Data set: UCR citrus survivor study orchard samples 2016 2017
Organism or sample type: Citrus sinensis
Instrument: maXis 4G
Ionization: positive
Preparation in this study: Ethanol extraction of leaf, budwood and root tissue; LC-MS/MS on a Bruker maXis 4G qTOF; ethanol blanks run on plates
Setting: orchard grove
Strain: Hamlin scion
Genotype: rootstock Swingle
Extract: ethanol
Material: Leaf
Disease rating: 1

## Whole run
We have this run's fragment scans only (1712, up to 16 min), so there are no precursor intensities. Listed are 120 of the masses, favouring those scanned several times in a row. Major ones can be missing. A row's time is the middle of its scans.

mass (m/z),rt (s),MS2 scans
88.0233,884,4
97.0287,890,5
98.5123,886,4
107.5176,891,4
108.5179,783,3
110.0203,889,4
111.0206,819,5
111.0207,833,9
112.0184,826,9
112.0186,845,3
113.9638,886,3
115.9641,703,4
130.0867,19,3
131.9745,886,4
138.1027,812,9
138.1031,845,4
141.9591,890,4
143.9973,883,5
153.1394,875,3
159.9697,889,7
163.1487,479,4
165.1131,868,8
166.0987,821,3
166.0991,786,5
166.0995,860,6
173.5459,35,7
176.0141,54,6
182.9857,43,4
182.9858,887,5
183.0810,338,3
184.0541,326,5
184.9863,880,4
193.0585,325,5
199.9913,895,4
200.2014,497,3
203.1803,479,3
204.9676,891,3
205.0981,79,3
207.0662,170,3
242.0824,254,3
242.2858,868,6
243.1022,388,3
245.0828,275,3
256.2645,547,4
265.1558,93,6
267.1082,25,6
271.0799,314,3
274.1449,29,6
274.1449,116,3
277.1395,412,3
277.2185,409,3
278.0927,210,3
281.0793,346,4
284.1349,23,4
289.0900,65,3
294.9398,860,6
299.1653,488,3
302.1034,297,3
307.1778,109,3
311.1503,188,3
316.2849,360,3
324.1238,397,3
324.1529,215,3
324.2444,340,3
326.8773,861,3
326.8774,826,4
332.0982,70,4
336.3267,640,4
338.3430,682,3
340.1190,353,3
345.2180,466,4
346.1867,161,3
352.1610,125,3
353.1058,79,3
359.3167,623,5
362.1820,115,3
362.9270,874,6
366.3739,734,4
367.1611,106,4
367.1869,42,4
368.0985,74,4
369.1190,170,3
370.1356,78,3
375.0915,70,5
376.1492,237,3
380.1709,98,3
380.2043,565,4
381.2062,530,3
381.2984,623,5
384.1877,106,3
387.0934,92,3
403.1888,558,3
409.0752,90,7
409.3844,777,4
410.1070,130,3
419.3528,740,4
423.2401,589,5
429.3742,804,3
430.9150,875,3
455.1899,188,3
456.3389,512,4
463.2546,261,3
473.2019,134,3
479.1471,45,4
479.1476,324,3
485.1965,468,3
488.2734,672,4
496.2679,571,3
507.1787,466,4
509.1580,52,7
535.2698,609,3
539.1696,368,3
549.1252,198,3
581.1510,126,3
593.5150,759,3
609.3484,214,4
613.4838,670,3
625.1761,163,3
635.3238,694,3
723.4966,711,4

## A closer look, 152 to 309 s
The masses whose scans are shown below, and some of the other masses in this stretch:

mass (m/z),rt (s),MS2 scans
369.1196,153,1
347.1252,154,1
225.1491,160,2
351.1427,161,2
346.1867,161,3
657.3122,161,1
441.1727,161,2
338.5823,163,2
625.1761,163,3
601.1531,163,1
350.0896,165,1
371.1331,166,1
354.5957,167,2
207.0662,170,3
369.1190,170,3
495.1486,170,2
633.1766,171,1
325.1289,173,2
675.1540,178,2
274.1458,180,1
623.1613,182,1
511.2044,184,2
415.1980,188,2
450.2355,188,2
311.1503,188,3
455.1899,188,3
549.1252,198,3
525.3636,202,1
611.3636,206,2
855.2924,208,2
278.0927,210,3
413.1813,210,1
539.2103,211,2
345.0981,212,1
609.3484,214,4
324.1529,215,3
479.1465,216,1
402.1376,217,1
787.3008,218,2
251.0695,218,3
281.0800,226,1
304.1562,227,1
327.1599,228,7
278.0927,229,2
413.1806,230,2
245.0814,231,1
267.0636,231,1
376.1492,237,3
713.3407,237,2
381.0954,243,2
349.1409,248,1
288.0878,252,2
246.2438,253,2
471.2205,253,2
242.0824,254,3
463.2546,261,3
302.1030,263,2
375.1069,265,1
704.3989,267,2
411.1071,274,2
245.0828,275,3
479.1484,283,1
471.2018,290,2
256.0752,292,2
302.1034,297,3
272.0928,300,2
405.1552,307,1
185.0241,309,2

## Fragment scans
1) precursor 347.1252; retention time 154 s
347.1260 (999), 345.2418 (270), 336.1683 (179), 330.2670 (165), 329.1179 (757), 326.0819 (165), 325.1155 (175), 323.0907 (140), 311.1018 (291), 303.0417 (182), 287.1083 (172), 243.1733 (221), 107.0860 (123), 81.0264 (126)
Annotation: Best ion formula, uncertain: C17H19N2O6+. This scan alone may not settle the call.

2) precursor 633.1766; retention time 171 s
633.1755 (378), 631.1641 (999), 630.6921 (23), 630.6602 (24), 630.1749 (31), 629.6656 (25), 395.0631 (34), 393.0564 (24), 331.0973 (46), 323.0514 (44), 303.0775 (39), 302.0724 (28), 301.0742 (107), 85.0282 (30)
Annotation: The ion is C28H34NaO15+.

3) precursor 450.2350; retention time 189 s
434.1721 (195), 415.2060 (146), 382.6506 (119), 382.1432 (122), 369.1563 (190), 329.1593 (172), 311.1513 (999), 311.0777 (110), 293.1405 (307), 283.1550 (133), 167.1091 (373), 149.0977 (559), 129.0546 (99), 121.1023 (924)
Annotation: Best ion formula, uncertain: C20H36NO10+. This ion alone may not settle the call. Some main peaks are unassigned, so the spectrum may be mixed.

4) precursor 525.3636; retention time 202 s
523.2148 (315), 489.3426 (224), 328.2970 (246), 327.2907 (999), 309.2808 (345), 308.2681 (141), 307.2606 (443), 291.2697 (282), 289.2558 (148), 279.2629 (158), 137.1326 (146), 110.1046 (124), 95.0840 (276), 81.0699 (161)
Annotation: C26H53O10+; most likely C26H52O10 as [M+H]+. No structure assigned.

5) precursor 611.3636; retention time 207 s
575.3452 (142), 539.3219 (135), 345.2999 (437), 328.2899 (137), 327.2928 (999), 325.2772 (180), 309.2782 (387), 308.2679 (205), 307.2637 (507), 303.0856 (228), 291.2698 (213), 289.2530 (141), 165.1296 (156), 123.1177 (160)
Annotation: Neutral losses: 2 H2O to 575.3452. Small ions: 123.1177 C9H15+. No confident formula. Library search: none.

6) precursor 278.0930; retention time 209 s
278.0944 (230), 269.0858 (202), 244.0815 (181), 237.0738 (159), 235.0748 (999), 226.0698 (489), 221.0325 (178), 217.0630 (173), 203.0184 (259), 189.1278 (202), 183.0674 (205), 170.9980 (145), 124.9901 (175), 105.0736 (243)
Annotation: No confident formula. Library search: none.

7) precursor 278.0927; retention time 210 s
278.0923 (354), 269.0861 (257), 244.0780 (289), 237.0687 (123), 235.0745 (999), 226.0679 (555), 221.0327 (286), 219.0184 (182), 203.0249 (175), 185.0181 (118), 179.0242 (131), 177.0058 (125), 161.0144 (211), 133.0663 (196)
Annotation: Neutral losses: C3H9N to 219.0184. No confident formula. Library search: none.

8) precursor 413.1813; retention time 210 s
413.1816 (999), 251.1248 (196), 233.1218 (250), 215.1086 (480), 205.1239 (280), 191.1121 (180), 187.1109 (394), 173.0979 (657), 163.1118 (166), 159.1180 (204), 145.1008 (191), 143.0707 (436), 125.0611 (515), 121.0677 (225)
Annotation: Best ion formula, uncertain: C20H29O9+. This scan alone may not settle the call.

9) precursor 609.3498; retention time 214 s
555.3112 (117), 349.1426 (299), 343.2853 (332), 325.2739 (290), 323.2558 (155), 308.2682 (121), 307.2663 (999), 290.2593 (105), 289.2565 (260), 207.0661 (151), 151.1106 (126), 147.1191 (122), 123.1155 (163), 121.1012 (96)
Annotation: Small ions: 121.1012 C9H13+. No confident formula. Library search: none.

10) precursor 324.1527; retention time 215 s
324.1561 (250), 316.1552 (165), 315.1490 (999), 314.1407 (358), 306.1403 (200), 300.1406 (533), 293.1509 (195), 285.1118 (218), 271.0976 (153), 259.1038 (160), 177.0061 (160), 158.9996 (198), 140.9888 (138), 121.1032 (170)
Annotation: Neutral losses: H2O to 306.1403. No confident formula. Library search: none.

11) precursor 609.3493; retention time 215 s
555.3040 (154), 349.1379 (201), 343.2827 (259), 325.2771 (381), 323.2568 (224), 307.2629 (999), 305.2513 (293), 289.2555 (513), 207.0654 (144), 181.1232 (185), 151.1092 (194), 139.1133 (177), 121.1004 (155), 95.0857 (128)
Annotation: Small ions: 95.0857 C7H11+. No confident formula. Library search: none.

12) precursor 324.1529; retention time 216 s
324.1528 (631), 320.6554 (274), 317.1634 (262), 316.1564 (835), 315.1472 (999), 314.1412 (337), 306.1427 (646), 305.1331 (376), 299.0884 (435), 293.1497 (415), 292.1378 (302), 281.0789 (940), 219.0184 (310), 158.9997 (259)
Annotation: Neutral losses: H2O to 306.1427. No confident formula. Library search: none.

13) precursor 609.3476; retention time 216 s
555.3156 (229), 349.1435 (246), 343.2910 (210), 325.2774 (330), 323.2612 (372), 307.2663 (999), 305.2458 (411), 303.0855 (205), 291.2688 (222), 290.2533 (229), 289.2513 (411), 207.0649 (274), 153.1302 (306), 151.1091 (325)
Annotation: Neutral losses: 3 H2O to 555.3156. No confident formula. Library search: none.

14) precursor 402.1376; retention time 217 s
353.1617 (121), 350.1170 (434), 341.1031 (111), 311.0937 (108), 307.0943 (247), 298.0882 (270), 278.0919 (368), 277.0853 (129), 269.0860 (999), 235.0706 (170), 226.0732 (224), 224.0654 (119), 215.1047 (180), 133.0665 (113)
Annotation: No confident formula. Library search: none.

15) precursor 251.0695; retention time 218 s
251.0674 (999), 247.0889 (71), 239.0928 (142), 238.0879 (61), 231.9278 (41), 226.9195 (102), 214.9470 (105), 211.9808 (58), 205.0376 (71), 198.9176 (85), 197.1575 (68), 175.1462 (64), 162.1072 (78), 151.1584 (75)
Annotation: Best ion formula, uncertain: C14H12NaO3+. This ion alone may not settle the call.

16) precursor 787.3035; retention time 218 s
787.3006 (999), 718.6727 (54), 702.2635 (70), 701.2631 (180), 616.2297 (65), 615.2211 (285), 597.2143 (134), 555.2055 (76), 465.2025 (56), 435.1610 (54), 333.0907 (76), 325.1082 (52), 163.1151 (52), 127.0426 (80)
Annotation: Best ion formula, uncertain: C34H52NaO19+. This ion alone may not settle the call.
Peak assignments:
  615.2211: C26H40NaO15+
  787.3006: C34H52NaO19+ precursor

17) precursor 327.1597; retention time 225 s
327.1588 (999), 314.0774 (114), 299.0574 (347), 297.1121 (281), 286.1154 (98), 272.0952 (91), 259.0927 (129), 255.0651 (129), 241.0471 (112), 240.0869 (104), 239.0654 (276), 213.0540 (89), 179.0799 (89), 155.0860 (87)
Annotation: Best ion formula, uncertain: C20H23O4+.

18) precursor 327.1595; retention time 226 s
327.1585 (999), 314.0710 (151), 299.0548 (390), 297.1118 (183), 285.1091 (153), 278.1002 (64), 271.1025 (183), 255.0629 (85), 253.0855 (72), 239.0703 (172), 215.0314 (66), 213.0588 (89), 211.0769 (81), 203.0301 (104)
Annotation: C20H23O4+; most likely C20H22O4 as [M+H]+. No structure assigned.

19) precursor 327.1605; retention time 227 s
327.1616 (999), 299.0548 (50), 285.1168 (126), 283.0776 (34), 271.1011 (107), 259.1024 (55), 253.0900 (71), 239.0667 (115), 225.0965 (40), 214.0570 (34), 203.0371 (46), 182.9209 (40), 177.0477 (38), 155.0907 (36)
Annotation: Best ion formula, uncertain: C20H23O4+. This scan alone may not settle the call.

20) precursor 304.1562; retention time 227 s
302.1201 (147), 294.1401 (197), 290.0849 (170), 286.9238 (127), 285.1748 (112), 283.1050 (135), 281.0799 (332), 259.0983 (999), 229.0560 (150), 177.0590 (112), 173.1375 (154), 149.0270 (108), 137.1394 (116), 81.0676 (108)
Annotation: Neutral losses: C2H7N to 259.0983. No confident formula. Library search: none.

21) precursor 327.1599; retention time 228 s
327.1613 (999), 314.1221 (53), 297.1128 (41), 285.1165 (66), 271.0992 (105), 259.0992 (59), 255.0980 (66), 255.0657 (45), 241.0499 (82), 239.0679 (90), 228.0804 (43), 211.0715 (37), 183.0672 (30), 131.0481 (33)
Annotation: Best ion formula, uncertain: C20H23O4+.

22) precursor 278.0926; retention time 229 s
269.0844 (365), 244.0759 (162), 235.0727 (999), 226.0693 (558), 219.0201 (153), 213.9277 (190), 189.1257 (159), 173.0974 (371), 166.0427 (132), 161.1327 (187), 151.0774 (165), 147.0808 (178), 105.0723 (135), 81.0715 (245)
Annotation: Neutral losses: C3H9N to 219.0201. Small ions: 161.1327 C12H17+. No confident formula. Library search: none.

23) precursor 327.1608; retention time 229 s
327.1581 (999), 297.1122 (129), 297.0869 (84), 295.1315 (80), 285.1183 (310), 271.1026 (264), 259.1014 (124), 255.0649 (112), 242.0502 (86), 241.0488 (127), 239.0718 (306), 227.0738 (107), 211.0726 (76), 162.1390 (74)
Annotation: Best ion formula, uncertain: C20H23O4+. This scan alone may not settle the call.

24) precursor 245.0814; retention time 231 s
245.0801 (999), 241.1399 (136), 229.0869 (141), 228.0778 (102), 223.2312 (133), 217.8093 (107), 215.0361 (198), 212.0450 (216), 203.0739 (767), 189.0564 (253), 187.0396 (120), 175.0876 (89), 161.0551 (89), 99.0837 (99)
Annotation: Best ion formula, uncertain: C14H13O4+.

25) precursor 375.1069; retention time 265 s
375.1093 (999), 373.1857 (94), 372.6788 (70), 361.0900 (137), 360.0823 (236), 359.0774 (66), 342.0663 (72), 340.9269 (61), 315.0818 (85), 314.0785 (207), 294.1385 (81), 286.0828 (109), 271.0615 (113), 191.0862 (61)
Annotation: C19H19O8+; most likely C19H18O8 as [M+H]+. No structure assigned.

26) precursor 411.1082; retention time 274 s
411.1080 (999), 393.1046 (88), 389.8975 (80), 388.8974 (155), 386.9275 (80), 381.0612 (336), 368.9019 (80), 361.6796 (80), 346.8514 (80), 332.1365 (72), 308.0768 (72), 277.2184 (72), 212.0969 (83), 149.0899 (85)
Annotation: Best ion formula, uncertain: C20H20NaO8+. This scan alone may not settle the call.

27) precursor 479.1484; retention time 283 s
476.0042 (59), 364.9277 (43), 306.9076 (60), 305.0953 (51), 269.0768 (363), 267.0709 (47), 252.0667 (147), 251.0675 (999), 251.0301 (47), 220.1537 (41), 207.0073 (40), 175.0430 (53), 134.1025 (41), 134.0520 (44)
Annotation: The ion is C28H24NaO6+. This scan alone may not settle the call.
Peak assignments:
  251.0301: C13H8NaO4+
  251.0675: C14H12NaO3+
  269.0768: C14H14NaO4+

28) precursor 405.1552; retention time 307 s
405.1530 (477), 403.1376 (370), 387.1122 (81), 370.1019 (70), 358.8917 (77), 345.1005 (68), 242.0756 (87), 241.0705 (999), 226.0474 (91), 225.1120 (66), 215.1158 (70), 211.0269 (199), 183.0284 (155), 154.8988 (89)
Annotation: C21H25O8+; most likely C21H24O8 as [M+H]+. No structure assigned. This scan alone may not settle the call.
Peak assignments:
  183.0284: C8H7O5+
  225.1120: C12H17O4+
  241.0705: C11H13O6+
  405.1530: C21H25O8+ precursor
Possible structures for C21H24O8 [M+H]+ (probability):
  COc1ccc(C=CC(=O)c2c(O)c(OC)c(OC)c(OC)c2OC)c(OC)c1 (10%)
  COc1ccc(C=CC(=O)c2c(O)c(OC)c(OC)c(OC)c2OC)cc1OC (9%)
  Citromitin, COc1ccc(C2CC(=O)c3c(OC)c(OC)c(OC)c(OC)c3O2)cc1OC (6%)
  COc1c(C)cc(C2CC(=O)c3c(OC)c(OC)c(OC)c(OC)c3O2)cc1O (4%)
  COc1ccc(OC)c(C=CC(=O)c2c(O)c(OC)c(OC)c(OC)c2OC)c1 (4%)
  something else (67%)

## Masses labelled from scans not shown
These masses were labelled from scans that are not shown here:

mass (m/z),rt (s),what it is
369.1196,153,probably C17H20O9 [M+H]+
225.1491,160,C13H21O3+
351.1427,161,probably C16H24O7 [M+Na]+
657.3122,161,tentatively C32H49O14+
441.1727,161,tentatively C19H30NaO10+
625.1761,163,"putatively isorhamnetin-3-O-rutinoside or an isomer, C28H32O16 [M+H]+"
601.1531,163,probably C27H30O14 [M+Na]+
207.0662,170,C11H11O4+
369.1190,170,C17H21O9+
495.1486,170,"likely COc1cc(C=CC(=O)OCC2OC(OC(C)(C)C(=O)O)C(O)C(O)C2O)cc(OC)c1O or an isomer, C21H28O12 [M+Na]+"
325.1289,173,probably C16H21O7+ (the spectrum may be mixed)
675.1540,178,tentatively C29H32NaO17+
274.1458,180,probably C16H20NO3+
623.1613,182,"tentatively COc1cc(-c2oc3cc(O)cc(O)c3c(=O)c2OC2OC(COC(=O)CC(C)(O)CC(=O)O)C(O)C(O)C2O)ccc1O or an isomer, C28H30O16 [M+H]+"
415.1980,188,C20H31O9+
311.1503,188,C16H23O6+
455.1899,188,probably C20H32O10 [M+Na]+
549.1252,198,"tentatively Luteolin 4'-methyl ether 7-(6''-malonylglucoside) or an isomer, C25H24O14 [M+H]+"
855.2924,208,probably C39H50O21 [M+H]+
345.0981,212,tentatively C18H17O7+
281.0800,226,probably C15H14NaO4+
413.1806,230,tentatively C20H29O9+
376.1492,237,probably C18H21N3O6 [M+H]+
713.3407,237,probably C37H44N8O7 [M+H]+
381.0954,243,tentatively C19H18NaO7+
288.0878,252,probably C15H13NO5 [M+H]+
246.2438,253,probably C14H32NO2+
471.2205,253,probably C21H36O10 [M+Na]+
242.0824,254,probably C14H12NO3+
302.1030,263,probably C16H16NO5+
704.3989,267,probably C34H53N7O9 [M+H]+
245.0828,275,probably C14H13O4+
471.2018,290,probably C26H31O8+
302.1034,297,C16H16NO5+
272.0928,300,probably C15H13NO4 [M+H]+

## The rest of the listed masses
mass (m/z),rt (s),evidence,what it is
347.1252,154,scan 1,tentatively C17H19N2O6+
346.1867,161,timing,probably [M+NH4]+ of the molecule that gives 351.1427 (C16H24O7)
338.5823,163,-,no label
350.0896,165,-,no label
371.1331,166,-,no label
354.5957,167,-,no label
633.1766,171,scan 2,probably C28H34NaO15+
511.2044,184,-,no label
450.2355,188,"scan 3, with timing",probably [M+NH4]+ of the molecule that gives 455.1899 (C20H32O10)
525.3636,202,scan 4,probably C26H52O10 [M+H]+
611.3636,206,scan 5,no label
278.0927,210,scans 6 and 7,no label
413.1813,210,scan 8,tentatively C20H29O9+
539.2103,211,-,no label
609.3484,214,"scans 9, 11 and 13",no label
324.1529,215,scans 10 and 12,no label
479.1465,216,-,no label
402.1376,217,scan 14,no label
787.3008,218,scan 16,tentatively C34H52NaO19+
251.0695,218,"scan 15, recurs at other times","tentatively C14H12NaO3+ (perhaps background, or a peak's tail)"
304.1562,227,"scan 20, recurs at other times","no label (perhaps background, or a peak's tail)"
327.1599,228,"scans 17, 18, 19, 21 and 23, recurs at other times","probably C20H22O4 [M+H]+ (perhaps background, or a peak's tail)"
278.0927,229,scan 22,no label
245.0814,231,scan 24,tentatively C14H13O4+
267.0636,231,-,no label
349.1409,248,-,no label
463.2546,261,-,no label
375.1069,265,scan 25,probably C19H18O8 [M+H]+
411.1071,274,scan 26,tentatively C20H20NaO8+
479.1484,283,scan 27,probably C28H24NaO6+
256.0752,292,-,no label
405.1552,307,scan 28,probably C21H24O8 [M+H]+
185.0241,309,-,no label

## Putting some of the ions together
- At 161 s, 2 masses probably come from one molecule, C16H24O7: 351.1427 [M+Na]+ and 346.1867 [M+NH4]+.
- At 188 s, 2 masses probably come from one molecule, C20H32O10: 455.1899 [M+Na]+ and 450.2355 [M+NH4]+.